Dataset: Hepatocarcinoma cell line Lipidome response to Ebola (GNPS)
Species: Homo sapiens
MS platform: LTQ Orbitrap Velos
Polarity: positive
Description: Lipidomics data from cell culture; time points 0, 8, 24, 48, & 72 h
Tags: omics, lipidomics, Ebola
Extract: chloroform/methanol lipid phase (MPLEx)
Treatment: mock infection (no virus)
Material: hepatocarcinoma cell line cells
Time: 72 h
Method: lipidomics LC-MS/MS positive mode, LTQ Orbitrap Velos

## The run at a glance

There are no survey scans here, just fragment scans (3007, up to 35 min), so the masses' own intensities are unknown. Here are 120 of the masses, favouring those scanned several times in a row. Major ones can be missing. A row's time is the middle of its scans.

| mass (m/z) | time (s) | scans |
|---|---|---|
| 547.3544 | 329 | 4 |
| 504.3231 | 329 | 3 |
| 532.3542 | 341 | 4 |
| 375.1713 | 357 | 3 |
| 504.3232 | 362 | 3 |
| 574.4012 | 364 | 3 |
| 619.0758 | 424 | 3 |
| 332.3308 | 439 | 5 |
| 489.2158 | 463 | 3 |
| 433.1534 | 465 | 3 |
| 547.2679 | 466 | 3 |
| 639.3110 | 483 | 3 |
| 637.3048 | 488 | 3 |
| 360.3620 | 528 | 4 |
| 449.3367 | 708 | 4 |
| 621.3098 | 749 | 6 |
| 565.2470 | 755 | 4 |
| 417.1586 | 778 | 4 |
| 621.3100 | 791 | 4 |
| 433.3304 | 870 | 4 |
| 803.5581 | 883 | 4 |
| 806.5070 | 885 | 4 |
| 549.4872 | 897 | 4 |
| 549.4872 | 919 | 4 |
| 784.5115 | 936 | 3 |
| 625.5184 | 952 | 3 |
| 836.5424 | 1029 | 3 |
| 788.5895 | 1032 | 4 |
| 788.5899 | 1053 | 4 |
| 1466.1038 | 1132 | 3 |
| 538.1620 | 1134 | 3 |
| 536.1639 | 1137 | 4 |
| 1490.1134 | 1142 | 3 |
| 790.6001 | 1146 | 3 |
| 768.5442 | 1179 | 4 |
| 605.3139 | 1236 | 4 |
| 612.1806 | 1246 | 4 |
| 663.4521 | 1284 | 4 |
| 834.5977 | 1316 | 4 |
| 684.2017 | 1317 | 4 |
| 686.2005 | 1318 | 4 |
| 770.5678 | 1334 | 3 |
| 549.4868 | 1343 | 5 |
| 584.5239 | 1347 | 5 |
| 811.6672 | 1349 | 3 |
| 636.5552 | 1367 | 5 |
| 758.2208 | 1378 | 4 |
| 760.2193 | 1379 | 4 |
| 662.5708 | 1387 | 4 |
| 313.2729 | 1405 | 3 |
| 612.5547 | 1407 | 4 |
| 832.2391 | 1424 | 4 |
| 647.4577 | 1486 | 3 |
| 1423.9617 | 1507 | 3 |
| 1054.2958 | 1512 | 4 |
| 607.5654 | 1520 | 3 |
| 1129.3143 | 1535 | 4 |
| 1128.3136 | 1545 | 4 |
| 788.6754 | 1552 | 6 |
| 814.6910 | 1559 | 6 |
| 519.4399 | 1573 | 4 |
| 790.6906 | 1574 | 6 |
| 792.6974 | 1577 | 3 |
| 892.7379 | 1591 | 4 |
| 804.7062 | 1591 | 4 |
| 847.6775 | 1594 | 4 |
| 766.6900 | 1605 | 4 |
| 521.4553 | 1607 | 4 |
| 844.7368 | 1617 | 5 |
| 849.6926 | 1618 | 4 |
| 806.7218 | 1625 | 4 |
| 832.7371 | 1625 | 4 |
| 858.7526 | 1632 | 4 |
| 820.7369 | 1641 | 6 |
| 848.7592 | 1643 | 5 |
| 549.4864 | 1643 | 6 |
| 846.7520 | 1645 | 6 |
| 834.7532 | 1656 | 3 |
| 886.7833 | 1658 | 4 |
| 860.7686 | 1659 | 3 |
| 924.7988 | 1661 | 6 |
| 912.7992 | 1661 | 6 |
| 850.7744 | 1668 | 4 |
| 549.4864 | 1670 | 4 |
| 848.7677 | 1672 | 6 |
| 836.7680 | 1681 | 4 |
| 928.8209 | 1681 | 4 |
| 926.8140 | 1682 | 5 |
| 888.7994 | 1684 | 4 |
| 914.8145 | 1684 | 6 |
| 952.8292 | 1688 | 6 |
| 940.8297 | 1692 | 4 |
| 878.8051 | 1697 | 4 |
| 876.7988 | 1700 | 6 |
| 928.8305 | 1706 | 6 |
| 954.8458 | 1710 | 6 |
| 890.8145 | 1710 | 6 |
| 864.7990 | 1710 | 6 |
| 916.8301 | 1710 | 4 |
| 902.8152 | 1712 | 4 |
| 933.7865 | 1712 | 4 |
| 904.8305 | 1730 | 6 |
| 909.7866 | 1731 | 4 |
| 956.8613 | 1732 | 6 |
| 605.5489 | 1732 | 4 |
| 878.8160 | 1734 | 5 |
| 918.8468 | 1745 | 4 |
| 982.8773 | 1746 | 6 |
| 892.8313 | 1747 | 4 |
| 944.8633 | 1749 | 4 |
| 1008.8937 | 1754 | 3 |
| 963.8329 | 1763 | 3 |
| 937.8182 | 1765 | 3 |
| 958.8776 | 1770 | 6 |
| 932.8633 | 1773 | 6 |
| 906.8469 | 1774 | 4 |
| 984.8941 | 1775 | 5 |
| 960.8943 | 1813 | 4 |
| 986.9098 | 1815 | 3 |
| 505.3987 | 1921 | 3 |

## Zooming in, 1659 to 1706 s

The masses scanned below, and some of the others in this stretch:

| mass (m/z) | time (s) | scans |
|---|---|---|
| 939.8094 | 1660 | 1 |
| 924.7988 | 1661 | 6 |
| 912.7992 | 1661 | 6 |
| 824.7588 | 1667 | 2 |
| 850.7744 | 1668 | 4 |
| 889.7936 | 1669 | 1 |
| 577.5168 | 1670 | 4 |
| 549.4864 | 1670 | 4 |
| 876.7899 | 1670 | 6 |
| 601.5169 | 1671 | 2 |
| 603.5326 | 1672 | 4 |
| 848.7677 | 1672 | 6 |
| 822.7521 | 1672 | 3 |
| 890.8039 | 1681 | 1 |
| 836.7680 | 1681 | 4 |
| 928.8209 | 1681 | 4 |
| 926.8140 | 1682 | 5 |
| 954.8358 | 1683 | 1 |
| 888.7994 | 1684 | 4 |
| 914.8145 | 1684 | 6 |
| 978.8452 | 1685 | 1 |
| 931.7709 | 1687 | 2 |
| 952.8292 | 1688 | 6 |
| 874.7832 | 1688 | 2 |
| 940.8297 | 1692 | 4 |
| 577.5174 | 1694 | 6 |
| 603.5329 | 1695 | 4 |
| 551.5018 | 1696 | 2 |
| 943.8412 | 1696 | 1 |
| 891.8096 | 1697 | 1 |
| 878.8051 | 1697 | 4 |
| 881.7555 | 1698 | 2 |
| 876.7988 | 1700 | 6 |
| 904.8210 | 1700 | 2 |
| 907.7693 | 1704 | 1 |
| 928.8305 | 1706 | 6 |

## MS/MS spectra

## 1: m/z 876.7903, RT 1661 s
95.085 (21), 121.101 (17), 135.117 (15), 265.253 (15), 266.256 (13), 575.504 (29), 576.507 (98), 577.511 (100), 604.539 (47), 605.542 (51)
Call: Ion formula probably C55H104NO6+. The selected precursor is its M+2 isotope peak.

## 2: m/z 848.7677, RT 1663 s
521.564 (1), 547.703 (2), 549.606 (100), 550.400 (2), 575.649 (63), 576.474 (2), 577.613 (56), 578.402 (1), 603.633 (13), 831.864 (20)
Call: Ion formula probably C53H102NO6+. A better scan would help confirm this.

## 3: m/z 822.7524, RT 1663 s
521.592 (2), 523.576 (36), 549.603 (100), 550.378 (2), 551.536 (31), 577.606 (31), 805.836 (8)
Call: Ion formula probably C51H100NO6+. A better scan would help confirm this.

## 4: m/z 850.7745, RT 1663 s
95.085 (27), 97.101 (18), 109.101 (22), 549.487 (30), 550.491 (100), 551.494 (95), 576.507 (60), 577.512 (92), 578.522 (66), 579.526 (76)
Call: Ion formula C53H102NO6+; adduct and structure open. The selected precursor is its M+2 isotope peak.

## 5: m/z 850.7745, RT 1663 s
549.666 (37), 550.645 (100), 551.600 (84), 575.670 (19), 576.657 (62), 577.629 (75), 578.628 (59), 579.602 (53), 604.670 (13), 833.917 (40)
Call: Ion formula probably C53H102NO6+. The selected precursor is its M+2 isotope peak.

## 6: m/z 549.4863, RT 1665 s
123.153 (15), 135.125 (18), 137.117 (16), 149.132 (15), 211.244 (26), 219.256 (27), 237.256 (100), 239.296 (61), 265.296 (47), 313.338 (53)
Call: Ion formula probably C35H65O4+. A better scan would help confirm this.

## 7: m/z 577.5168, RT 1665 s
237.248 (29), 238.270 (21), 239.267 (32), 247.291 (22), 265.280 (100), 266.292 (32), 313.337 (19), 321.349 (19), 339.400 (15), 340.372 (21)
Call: Ion formula C37H69O4+; adduct and structure open. A better scan would help confirm this.

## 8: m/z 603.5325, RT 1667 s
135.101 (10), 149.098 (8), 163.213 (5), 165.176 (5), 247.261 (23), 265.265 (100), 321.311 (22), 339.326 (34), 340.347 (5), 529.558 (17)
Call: Ion formula probably C39H71O4+. A better scan would help confirm this.

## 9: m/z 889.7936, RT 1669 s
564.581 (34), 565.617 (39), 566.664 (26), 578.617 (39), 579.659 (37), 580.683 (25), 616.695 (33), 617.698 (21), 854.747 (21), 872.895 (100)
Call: Ion formula probably C55H105N2O6+. Another ion of the same compound would help confirm this.

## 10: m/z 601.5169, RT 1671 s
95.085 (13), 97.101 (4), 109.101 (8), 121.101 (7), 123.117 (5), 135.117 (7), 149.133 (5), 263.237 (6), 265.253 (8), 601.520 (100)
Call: Likely formula C39H70O5 ([M+H-H2O]+, ion C39H69O4+). Estimated probability 0.85.
Fragment ions: 95.085 C7H11+ | 97.101 C7H13+ | 109.101 C8H13+ | 121.101 C9H13+ | 123.117 C9H15+ | 135.117 C10H15+ | 149.133 C11H17+ | 263.237 C18H31O+ | 265.253 C18H33O+ | 601.520 precursor

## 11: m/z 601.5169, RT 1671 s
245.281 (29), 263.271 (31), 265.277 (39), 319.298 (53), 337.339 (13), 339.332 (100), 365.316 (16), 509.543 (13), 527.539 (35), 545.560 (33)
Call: Ion formula probably C39H69O4+. A better scan would help confirm this.

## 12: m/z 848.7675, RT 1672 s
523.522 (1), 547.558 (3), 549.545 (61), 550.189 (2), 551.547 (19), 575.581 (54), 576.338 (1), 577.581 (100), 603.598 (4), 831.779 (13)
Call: Ion formula C53H102NO6+; adduct and structure open. A better scan would help confirm this.

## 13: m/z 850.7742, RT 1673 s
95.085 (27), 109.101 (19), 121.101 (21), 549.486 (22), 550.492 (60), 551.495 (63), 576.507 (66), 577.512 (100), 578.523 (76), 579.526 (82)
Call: Ion formula C53H102NO6+; adduct and structure open. The selected precursor is its M+2 isotope peak.

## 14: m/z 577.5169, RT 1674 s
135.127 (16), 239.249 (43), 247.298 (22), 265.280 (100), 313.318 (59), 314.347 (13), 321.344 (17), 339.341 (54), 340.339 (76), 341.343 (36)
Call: Ion formula C37H69O4+; adduct and structure open. A better scan would help confirm this.

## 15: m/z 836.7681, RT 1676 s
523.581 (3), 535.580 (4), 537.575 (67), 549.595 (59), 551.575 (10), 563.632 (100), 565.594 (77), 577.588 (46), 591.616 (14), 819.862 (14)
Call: Ion formula probably C52H102NO6+. A better scan would help confirm this.

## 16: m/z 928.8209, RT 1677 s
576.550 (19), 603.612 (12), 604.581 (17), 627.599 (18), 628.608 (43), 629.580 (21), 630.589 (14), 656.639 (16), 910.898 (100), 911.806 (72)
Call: Ion formula C59H108NO6+; adduct and structure open. The selected precursor is its M+2 isotope peak.

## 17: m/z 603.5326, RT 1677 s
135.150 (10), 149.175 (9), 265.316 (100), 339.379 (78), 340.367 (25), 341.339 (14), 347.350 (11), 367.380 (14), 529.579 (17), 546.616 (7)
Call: Ion formula C39H71O4+; adduct and structure open. A better scan would help confirm this.

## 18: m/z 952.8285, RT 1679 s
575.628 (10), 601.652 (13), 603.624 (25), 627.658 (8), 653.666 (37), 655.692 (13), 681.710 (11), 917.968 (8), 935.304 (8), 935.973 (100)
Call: Ion formula probably C61H110NO6+. A better scan would help confirm this.

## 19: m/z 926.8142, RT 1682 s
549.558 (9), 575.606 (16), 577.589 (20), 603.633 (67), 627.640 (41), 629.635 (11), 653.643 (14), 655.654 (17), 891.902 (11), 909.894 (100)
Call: Ion formula probably C59H108NO6+.

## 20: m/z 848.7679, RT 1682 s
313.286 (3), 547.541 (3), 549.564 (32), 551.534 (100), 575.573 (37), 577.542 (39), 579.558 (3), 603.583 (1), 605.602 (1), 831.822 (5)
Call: Ion formula C53H102NO6+; adduct and structure open. A better scan would help confirm this.

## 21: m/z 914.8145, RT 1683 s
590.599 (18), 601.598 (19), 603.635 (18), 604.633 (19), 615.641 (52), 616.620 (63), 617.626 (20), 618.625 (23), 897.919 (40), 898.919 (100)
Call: Ion formula probably C58H108NO6+.

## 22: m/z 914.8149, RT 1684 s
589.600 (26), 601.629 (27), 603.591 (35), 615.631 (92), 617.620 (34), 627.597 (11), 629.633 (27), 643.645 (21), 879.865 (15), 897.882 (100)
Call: Ion formula probably C58H108NO6+. A better scan would help confirm this.

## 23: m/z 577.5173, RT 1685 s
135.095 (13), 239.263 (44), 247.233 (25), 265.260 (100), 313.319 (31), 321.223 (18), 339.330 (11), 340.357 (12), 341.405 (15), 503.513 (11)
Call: Ion formula C37H69O4+; adduct and structure open. A better scan would help confirm this.

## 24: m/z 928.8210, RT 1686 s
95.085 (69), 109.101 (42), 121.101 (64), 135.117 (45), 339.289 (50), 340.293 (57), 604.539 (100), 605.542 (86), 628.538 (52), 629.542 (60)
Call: Ion formula probably C59H108NO6+. The selected precursor is its M+2 isotope peak.

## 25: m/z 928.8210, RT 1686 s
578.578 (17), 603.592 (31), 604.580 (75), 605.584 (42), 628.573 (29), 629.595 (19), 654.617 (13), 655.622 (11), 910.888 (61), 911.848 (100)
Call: Ion formula probably C59H108NO6+. The selected precursor is its M+2 isotope peak.

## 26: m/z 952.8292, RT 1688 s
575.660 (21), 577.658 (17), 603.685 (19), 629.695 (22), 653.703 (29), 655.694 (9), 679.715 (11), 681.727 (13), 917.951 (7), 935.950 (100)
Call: Ion formula probably C61H110NO6+.

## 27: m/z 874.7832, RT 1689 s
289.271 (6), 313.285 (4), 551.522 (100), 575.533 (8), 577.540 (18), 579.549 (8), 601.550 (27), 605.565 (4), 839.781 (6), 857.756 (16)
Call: Ion formula probably C55H104NO6+.

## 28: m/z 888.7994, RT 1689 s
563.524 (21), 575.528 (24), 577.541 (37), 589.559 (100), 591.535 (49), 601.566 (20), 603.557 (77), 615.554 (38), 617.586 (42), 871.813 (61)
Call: Ion formula probably C56H106NO6+. Estimated probability 0.86. Likely class: Glycerolipids.
Fragment ions: 575.528 C37H69NO3+• | 591.535 C38H71O4+ | 603.557 C36H75O6+ | 615.554 C37H75O6+ | 617.586 C41H77O3+

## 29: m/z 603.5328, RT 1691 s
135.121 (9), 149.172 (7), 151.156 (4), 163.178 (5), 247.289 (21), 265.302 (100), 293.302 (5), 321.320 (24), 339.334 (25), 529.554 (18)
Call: Ion formula probably C39H71O4+. A better scan would help confirm this. Some main peaks are unassigned, so the spectrum may be mixed.

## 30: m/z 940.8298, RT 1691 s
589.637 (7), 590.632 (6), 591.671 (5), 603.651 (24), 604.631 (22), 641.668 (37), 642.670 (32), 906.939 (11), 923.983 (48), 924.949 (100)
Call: Ion formula probably C60H110NO6+. Some main peaks are unassigned, so the spectrum may be mixed.

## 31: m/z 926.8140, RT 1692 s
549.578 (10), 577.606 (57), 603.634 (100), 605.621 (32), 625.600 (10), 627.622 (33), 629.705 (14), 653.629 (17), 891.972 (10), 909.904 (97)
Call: Ion formula probably C59H108NO6+.

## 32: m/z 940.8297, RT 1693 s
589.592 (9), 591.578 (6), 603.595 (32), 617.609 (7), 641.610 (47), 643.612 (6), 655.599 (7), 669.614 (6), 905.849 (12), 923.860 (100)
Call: Ion formula probably C60H110NO6+. Some main peaks are unassigned, so the spectrum may be mixed.

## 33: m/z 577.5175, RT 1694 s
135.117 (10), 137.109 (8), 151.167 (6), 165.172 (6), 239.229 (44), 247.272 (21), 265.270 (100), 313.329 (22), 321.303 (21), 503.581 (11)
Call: Ion formula C37H69O4+; adduct and structure open. A better scan would help confirm this.

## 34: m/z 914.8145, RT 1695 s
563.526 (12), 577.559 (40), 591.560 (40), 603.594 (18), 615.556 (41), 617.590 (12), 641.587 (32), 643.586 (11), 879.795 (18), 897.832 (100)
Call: Ion formula probably C58H108NO6+. Estimated probability 0.85.
Fragment ions: 577.559 C41H71N+• | 615.556 C37H75O6+ | 641.587 C43H77O3+ | 643.586 C39H79O6+

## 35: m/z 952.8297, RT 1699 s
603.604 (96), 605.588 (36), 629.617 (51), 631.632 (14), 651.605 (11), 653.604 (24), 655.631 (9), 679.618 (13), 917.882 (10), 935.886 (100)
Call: Ion formula probably C61H110NO6+.

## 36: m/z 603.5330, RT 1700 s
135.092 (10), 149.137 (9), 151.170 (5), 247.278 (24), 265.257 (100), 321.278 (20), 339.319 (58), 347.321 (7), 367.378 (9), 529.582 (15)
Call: Ion formula probably C39H71O4+. A better scan would help confirm this.

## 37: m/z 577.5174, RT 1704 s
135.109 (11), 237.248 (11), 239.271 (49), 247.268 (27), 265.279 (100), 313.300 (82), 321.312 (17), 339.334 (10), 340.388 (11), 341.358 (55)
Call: Ion formula C37H69O4+; adduct and structure open. A better scan would help confirm this.

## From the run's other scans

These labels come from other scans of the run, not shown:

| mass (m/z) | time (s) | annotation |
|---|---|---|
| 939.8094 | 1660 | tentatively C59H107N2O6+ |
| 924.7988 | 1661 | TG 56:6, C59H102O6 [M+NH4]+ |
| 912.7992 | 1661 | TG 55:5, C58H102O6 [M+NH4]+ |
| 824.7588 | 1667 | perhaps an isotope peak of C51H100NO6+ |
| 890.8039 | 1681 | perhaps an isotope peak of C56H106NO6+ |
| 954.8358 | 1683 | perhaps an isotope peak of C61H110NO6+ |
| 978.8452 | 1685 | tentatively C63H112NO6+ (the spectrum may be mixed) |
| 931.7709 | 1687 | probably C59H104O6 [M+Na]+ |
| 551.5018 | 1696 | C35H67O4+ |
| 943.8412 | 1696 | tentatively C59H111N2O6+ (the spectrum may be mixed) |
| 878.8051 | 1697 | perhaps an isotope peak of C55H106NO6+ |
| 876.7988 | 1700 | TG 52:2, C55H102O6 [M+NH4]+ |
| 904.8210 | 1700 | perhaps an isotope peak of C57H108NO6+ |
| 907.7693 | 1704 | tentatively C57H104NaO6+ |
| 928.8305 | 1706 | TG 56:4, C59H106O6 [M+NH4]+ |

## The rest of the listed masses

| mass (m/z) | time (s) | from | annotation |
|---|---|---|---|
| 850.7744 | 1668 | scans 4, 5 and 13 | perhaps an isotope peak of C53H102NO6+ |
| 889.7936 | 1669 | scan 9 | tentatively C55H105N2O6+ |
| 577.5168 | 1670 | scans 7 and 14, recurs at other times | probably C37H69O4+ (perhaps background, or a peak's tail) |
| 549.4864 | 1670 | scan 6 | tentatively C35H65O4+ |
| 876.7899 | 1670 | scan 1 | perhaps an isotope peak of C55H104NO6+ |
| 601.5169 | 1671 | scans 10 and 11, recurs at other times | probably C39H70O5 [M+H-H2O]+ (perhaps background, or a peak's tail) |
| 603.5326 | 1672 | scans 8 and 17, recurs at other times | tentatively C39H71O4+ (perhaps background, or a peak's tail) |
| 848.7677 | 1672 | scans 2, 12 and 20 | tentatively C53H102NO6+ |
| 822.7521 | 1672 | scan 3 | tentatively C51H100NO6+ |
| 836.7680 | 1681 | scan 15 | tentatively C52H102NO6+ |
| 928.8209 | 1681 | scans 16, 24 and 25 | perhaps an isotope peak of C59H108NO6+ |
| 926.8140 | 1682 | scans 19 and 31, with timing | probably [M+NH4]+ of the molecule that gives 931.7709 (C59H104O6) |
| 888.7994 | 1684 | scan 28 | tentatively C56H106NO6+ |
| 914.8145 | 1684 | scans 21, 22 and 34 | tentatively C58H108NO6+ |
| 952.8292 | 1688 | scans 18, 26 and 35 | tentatively C61H110NO6+ |
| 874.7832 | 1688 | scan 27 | tentatively C55H104NO6+ |
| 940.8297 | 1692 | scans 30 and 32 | tentatively C60H110NO6+ (the spectrum may be mixed) |
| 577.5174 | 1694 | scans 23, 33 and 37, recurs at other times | probably C37H69O4+ (perhaps background, or a peak's tail) |
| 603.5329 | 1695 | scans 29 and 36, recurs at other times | tentatively C39H71O4+ (the spectrum may be mixed) (perhaps background, or a peak's tail) |
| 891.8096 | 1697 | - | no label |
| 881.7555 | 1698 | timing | probably [M+Na]+ of the molecule that gives 876.7988 (TG 52:2) |

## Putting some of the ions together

- At 1687 s, 2 masses probably come from one molecule, C59H104O6: 931.7709 [M+Na]+ and 926.8140 [M+NH4]+.
- At 1700 s, 2 masses probably come from one molecule, TG 52:2 (C55H102O6): 876.7988 [M+NH4]+ and 881.7555 [M+Na]+.